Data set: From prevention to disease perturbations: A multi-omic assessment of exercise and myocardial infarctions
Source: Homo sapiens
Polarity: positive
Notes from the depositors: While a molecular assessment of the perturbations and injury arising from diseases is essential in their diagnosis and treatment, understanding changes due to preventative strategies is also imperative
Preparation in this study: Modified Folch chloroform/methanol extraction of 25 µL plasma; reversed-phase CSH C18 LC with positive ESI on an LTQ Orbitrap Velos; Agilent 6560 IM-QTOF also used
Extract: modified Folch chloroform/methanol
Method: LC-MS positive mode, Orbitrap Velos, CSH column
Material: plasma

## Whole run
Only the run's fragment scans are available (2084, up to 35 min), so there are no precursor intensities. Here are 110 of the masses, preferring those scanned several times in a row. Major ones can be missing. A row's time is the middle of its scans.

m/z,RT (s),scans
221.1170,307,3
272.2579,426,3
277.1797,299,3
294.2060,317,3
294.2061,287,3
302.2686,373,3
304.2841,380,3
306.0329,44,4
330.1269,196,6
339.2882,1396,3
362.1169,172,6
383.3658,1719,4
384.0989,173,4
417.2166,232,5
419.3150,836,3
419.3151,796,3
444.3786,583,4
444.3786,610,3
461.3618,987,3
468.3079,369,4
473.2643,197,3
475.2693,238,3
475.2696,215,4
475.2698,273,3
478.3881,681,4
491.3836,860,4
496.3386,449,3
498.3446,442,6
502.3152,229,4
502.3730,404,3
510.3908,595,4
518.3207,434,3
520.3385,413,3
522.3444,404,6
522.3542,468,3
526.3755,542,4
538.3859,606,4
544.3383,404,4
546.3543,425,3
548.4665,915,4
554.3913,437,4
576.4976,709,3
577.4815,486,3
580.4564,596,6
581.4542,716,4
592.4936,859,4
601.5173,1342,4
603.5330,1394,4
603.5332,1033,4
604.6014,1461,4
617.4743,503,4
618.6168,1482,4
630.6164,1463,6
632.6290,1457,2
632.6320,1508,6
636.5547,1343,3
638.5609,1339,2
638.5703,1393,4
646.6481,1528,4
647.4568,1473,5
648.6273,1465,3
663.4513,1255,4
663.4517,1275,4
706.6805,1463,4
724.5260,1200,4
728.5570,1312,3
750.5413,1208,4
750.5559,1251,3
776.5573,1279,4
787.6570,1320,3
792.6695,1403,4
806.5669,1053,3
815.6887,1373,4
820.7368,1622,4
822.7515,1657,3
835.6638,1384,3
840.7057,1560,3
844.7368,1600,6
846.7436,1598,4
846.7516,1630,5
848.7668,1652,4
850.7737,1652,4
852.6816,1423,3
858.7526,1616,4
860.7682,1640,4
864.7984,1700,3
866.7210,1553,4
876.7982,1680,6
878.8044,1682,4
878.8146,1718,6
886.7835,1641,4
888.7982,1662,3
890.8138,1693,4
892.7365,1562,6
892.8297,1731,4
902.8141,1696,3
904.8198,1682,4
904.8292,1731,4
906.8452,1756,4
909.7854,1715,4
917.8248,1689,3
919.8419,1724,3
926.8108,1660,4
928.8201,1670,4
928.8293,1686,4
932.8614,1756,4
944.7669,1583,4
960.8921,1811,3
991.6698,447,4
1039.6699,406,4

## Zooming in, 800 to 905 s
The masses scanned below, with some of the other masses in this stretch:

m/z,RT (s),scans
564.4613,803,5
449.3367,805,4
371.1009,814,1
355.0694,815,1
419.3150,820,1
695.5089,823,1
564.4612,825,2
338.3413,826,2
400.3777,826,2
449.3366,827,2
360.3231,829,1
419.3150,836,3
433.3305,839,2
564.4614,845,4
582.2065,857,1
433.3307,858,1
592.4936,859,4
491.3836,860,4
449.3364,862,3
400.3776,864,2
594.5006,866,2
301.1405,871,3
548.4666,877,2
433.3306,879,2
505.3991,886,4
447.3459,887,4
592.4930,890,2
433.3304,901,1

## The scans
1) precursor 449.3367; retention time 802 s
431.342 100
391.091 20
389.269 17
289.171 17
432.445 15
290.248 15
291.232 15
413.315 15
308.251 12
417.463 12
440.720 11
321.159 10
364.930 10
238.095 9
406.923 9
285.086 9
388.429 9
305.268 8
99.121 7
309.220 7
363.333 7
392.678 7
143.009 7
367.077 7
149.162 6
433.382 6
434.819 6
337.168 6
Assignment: Tentative composition C26H45N2O4+. A better scan would help confirm this. Much of the strong signal is not assigned to this ion.

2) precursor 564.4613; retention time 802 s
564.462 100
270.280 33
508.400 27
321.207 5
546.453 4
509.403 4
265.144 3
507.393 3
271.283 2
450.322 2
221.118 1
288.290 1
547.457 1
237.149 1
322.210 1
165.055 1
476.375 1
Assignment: Ion C34H62NO5+; neutral C34H61NO5, RDBE 5; structure open.
Fragment ions: m/z 564.462 C34H62NO5+ precursor; m/z 546.453 C34H60NO4+ loss of H2O; m/z 508.400 C30H54NO5+ loss of C4H8; m/z 450.322 C26H44NO5+; m/z 321.207 C19H29O4+; m/z 270.280 C17H36NO+; m/z 265.144 C15H21O4+

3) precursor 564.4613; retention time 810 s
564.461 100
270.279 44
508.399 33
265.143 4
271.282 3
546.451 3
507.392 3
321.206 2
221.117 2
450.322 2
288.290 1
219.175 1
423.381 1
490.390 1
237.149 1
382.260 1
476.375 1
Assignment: Formula C34H61NO5 ([M+H]+), rings plus double bonds: 5. No structure assigned.
Fragment ions: m/z 564.461 C34H62NO5+ precursor; m/z 546.451 C34H60NO4+ loss of H2O; m/z 508.399 C30H54NO5+ loss of C4H8; m/z 321.206 C19H29O4+; m/z 270.279 C17H36NO+; m/z 265.143 C15H21O4+; m/z 221.117 C13H17O3+

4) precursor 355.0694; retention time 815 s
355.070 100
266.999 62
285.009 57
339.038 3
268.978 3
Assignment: Reads as siloxane background ion.

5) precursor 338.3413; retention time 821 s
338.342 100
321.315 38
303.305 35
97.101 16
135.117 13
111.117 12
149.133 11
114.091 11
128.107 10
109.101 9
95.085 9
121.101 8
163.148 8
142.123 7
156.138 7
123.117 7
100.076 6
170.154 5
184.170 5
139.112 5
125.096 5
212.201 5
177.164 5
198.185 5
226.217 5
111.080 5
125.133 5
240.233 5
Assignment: Lipid FA 22:1 amide (C22H43NO, [M+H]+), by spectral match. Double-bond position and branching are not determined.
Fragment ions: m/z 338.342 C22H44NO+ precursor; m/z 321.315 C22H41O+ loss of NH3; m/z 303.305 C22H39+ loss of H2O + NH3; m/z 240.233 C15H30NO+ loss of C7H14; m/z 226.217 C14H28NO+; m/z 212.201 C13H26NO+; m/z 198.185 C12H24NO+; m/z 184.170 C11H22NO+; m/z 177.164 C13H21+; m/z 170.154 C10H20NO+; m/z 163.148 C12H19+; m/z 156.138 C9H18NO+; m/z 149.133 C11H17+; m/z 142.123 C8H16NO+; m/z 139.112 C9H15O+; m/z 135.117 C10H15+; m/z 128.107 C7H14NO+; m/z 125.133 C9H17+; m/z 123.117 C9H15+; m/z 121.101 C9H13+; m/z 114.091 C6H12NO+; m/z 111.117 C8H15+; m/z 109.101 C8H13+; m/z 97.101 C7H13+

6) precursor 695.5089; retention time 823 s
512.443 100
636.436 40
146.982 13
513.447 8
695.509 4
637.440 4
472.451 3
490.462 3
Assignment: C37H73N2NaO6P+; most likely C37H73N2O6P as [M+Na]+. No structure assigned.
Fragment ions: m/z 695.509 C37H73N2NaO6P+ precursor; m/z 636.436 C34H64NNaO6P+ loss of C3H9N; m/z 512.443 C32H59NNaO2+; m/z 146.982 C2H5NaO4P+

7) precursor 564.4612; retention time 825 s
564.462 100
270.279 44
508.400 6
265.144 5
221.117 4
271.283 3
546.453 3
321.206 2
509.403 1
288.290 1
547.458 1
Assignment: Formula only (level 4): C34H61NO5, [M+H]+.
Fragment ions: m/z 564.462 C34H62NO5+ precursor; m/z 546.453 C34H60NO4+ loss of H2O; m/z 508.400 C30H54NO5+ loss of C4H8; m/z 321.206 C19H29O4+; m/z 270.279 C17H36NO+; m/z 265.144 C15H21O4+; m/z 221.117 C13H17O3+

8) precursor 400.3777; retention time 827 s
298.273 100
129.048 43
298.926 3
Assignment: The ion is C24H50NO3+.
Fragment ions: m/z 298.273 C18H36NO2+

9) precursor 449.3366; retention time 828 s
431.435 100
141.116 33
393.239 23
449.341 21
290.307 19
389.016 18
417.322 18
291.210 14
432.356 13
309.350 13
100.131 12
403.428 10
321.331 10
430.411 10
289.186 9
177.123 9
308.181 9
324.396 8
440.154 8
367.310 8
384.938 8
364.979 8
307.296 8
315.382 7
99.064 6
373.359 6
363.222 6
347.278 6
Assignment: Tentative composition C26H45N2O4+. A better scan would help confirm this. Much of the strong signal is not assigned to this ion.

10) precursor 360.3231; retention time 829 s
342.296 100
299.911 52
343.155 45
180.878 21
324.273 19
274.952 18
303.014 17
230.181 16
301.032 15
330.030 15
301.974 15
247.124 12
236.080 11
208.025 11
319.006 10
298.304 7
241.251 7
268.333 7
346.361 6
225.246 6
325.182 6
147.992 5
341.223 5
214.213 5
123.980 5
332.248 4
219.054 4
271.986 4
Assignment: Elutes with scan 5, and the two masses fit one molecule, C22H43NO, as [M+H]+ there and [M+Na]+ here. That would make the ion C22H43NNaO+.

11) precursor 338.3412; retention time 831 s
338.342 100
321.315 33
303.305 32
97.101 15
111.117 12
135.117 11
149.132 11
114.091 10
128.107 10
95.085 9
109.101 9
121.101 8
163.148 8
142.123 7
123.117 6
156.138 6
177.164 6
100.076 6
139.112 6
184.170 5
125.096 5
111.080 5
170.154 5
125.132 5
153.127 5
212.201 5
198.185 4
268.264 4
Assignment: Lipid FA 22:1 amide (C22H43NO, [M+H]+), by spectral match.
Fragment ions: m/z 338.342 C22H44NO+ precursor; m/z 321.315 C22H41O+ loss of NH3; m/z 303.305 C22H39+ loss of H2O + NH3; m/z 268.264 C17H34NO+ loss of C5H10; m/z 212.201 C13H26NO+; m/z 198.185 C12H24NO+; m/z 184.170 C11H22NO+; m/z 177.164 C13H21+; m/z 170.154 C10H20NO+; m/z 163.148 C12H19+; m/z 156.138 C9H18NO+; m/z 153.127 C10H17O+; m/z 149.132 C11H17+; m/z 142.123 C8H16NO+; m/z 139.112 C9H15O+; m/z 135.117 C10H15+; m/z 128.107 C7H14NO+; m/z 125.132 C9H17+; m/z 123.117 C9H15+; m/z 121.101 C9H13+; m/z 114.091 C6H12NO+; m/z 111.117 C8H15+; m/z 109.101 C8H13+; m/z 97.101 C7H13+

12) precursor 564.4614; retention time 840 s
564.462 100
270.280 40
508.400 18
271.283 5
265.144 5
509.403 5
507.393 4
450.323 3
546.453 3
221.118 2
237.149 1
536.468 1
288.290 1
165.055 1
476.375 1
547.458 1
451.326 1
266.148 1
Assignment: Formula C34H61NO5 ([M+H]+), rings plus double bonds: 5. No structure assigned.
Fragment ions: m/z 564.462 C34H62NO5+ precursor; m/z 546.453 C34H60NO4+ loss of H2O; m/z 508.400 C30H54NO5+ loss of C4H8; m/z 450.323 C26H44NO5+; m/z 270.280 C17H36NO+; m/z 265.144 C15H21O4+; m/z 221.118 C13H17O3+

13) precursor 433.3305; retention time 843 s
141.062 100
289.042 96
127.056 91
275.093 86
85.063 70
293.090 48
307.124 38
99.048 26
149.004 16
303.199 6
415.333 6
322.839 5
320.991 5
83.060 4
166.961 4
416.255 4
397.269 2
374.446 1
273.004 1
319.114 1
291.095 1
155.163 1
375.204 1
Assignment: Tentative composition C27H45O4+. A better scan would help confirm this. Much of the strong signal is not assigned to this ion.

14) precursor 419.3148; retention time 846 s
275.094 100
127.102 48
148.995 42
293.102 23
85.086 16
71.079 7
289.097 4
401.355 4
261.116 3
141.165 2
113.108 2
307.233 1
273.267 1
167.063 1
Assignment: The ion is C26H43O4+. A better scan would help confirm this. Much of the strong signal is not assigned to this ion.

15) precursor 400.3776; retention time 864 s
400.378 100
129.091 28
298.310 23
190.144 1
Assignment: Tentative composition C24H50NO3+.
Fragment ions: m/z 400.378 C24H50NO3+ precursor; m/z 298.310 C19H40NO+; m/z 129.091 C7H13O2+

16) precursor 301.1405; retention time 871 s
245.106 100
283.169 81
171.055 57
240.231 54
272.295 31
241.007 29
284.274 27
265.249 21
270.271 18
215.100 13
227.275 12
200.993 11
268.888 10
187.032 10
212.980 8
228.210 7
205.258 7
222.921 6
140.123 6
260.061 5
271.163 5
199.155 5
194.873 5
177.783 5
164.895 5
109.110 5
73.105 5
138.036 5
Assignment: Tentative composition C16H22NaO4+. A better scan would help confirm this.

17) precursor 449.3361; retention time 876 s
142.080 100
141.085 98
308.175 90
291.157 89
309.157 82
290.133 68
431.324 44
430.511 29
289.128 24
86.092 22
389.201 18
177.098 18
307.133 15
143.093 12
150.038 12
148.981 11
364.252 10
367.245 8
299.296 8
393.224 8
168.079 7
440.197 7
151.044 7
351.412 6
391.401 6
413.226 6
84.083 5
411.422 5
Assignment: Tentative composition C26H45N2O4+. A better scan would help confirm this. Much of the strong signal is not assigned to this ion.

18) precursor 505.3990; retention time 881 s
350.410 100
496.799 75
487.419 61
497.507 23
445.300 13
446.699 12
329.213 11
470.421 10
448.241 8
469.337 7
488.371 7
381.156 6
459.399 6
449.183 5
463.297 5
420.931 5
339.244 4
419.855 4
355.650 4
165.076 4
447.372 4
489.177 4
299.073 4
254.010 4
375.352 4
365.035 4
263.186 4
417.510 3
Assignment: Tentative composition C30H53N2O4+. A better scan would help confirm this. Much of the strong signal is not assigned to this ion.

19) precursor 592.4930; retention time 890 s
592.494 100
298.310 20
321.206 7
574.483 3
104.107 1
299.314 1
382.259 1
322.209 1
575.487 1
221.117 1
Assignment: Ion C36H66NO5+; neutral C36H65NO5, RDBE 5; structure open.
Fragment ions: m/z 592.494 C36H66NO5+ precursor; m/z 574.483 C36H64NO4+ loss of H2O; m/z 382.259 C21H36NO5+; m/z 321.206 C19H29O4+; m/z 298.310 C19H40NO+; m/z 104.107 C5H14NO+

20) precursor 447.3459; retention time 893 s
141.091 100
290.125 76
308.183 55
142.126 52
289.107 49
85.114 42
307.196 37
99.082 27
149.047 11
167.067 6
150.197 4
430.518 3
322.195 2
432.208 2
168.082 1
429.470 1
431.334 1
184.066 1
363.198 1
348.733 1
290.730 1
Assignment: The ion is C28H47O4+. Much of the strong signal is not assigned to this ion.

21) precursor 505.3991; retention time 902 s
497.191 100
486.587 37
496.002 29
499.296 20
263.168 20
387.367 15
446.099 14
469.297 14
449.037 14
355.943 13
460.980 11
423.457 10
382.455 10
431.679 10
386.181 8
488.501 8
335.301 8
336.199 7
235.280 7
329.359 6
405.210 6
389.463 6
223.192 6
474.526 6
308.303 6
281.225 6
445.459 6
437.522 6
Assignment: Tentative composition C30H53N2O4+. A better scan would help confirm this. Much of the strong signal is not assigned to this ion.

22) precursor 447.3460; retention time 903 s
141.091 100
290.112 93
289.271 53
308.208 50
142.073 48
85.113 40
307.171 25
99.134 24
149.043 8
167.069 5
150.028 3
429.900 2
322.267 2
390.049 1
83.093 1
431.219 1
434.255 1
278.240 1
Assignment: Tentative composition C28H47O4+. Much of the strong signal is not assigned to this ion.

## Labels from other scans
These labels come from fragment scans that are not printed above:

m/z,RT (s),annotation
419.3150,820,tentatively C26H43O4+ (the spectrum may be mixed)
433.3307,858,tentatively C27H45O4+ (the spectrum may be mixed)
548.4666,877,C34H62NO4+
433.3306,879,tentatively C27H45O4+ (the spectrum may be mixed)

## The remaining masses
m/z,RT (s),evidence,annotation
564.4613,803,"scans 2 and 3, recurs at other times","probably C34H61NO5 [M+H]+ (perhaps background, or a peak's tail)"
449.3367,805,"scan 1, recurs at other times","tentatively C26H45N2O4+ (the spectrum may be mixed) (perhaps background, or a peak's tail)"
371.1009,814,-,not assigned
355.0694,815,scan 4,probably a siloxane background ion
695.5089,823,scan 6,probably C37H73N2O6P [M+Na]+
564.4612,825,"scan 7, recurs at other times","probably C34H61NO5 [M+H]+ (perhaps background, or a peak's tail)"
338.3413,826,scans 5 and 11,"putatively FA 22:1 amide, C22H43NO [M+H]+, usually a lab contaminant"
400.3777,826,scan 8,C24H50NO3+
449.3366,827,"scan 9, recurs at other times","tentatively C26H45N2O4+ (the spectrum may be mixed) (perhaps background, or a peak's tail)"
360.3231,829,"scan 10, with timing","probably [M+Na]+ of the molecule that gives 338.3413 (putatively FA 22:1 amide), usually a lab contaminant"
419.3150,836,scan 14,probably C26H43O4+ (the spectrum may be mixed)
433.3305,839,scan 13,tentatively C27H45O4+ (the spectrum may be mixed)
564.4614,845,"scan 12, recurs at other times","probably C34H61NO5 [M+H]+ (perhaps background, or a peak's tail)"
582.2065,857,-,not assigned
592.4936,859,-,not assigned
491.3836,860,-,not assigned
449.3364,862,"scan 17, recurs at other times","tentatively C26H45N2O4+ (the spectrum may be mixed) (perhaps background, or a peak's tail)"
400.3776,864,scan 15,tentatively C24H50NO3+
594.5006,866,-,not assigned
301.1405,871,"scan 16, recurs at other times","tentatively C16H22NaO4+ (perhaps background, or a peak's tail)"
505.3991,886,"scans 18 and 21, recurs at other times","tentatively C30H53N2O4+ (the spectrum may be mixed) (perhaps background, or a peak's tail)"
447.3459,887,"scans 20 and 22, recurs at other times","probably C28H47O4+ (the spectrum may be mixed) (perhaps background, or a peak's tail)"
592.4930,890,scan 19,C36H66NO5+
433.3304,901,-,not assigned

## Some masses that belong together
- At 826 s, 2 masses probably come from one molecule, putatively FA 22:1 amide (C22H43NO), usually a lab contaminant: 338.3413 [M+H]+ and 360.3231 [M+Na]+.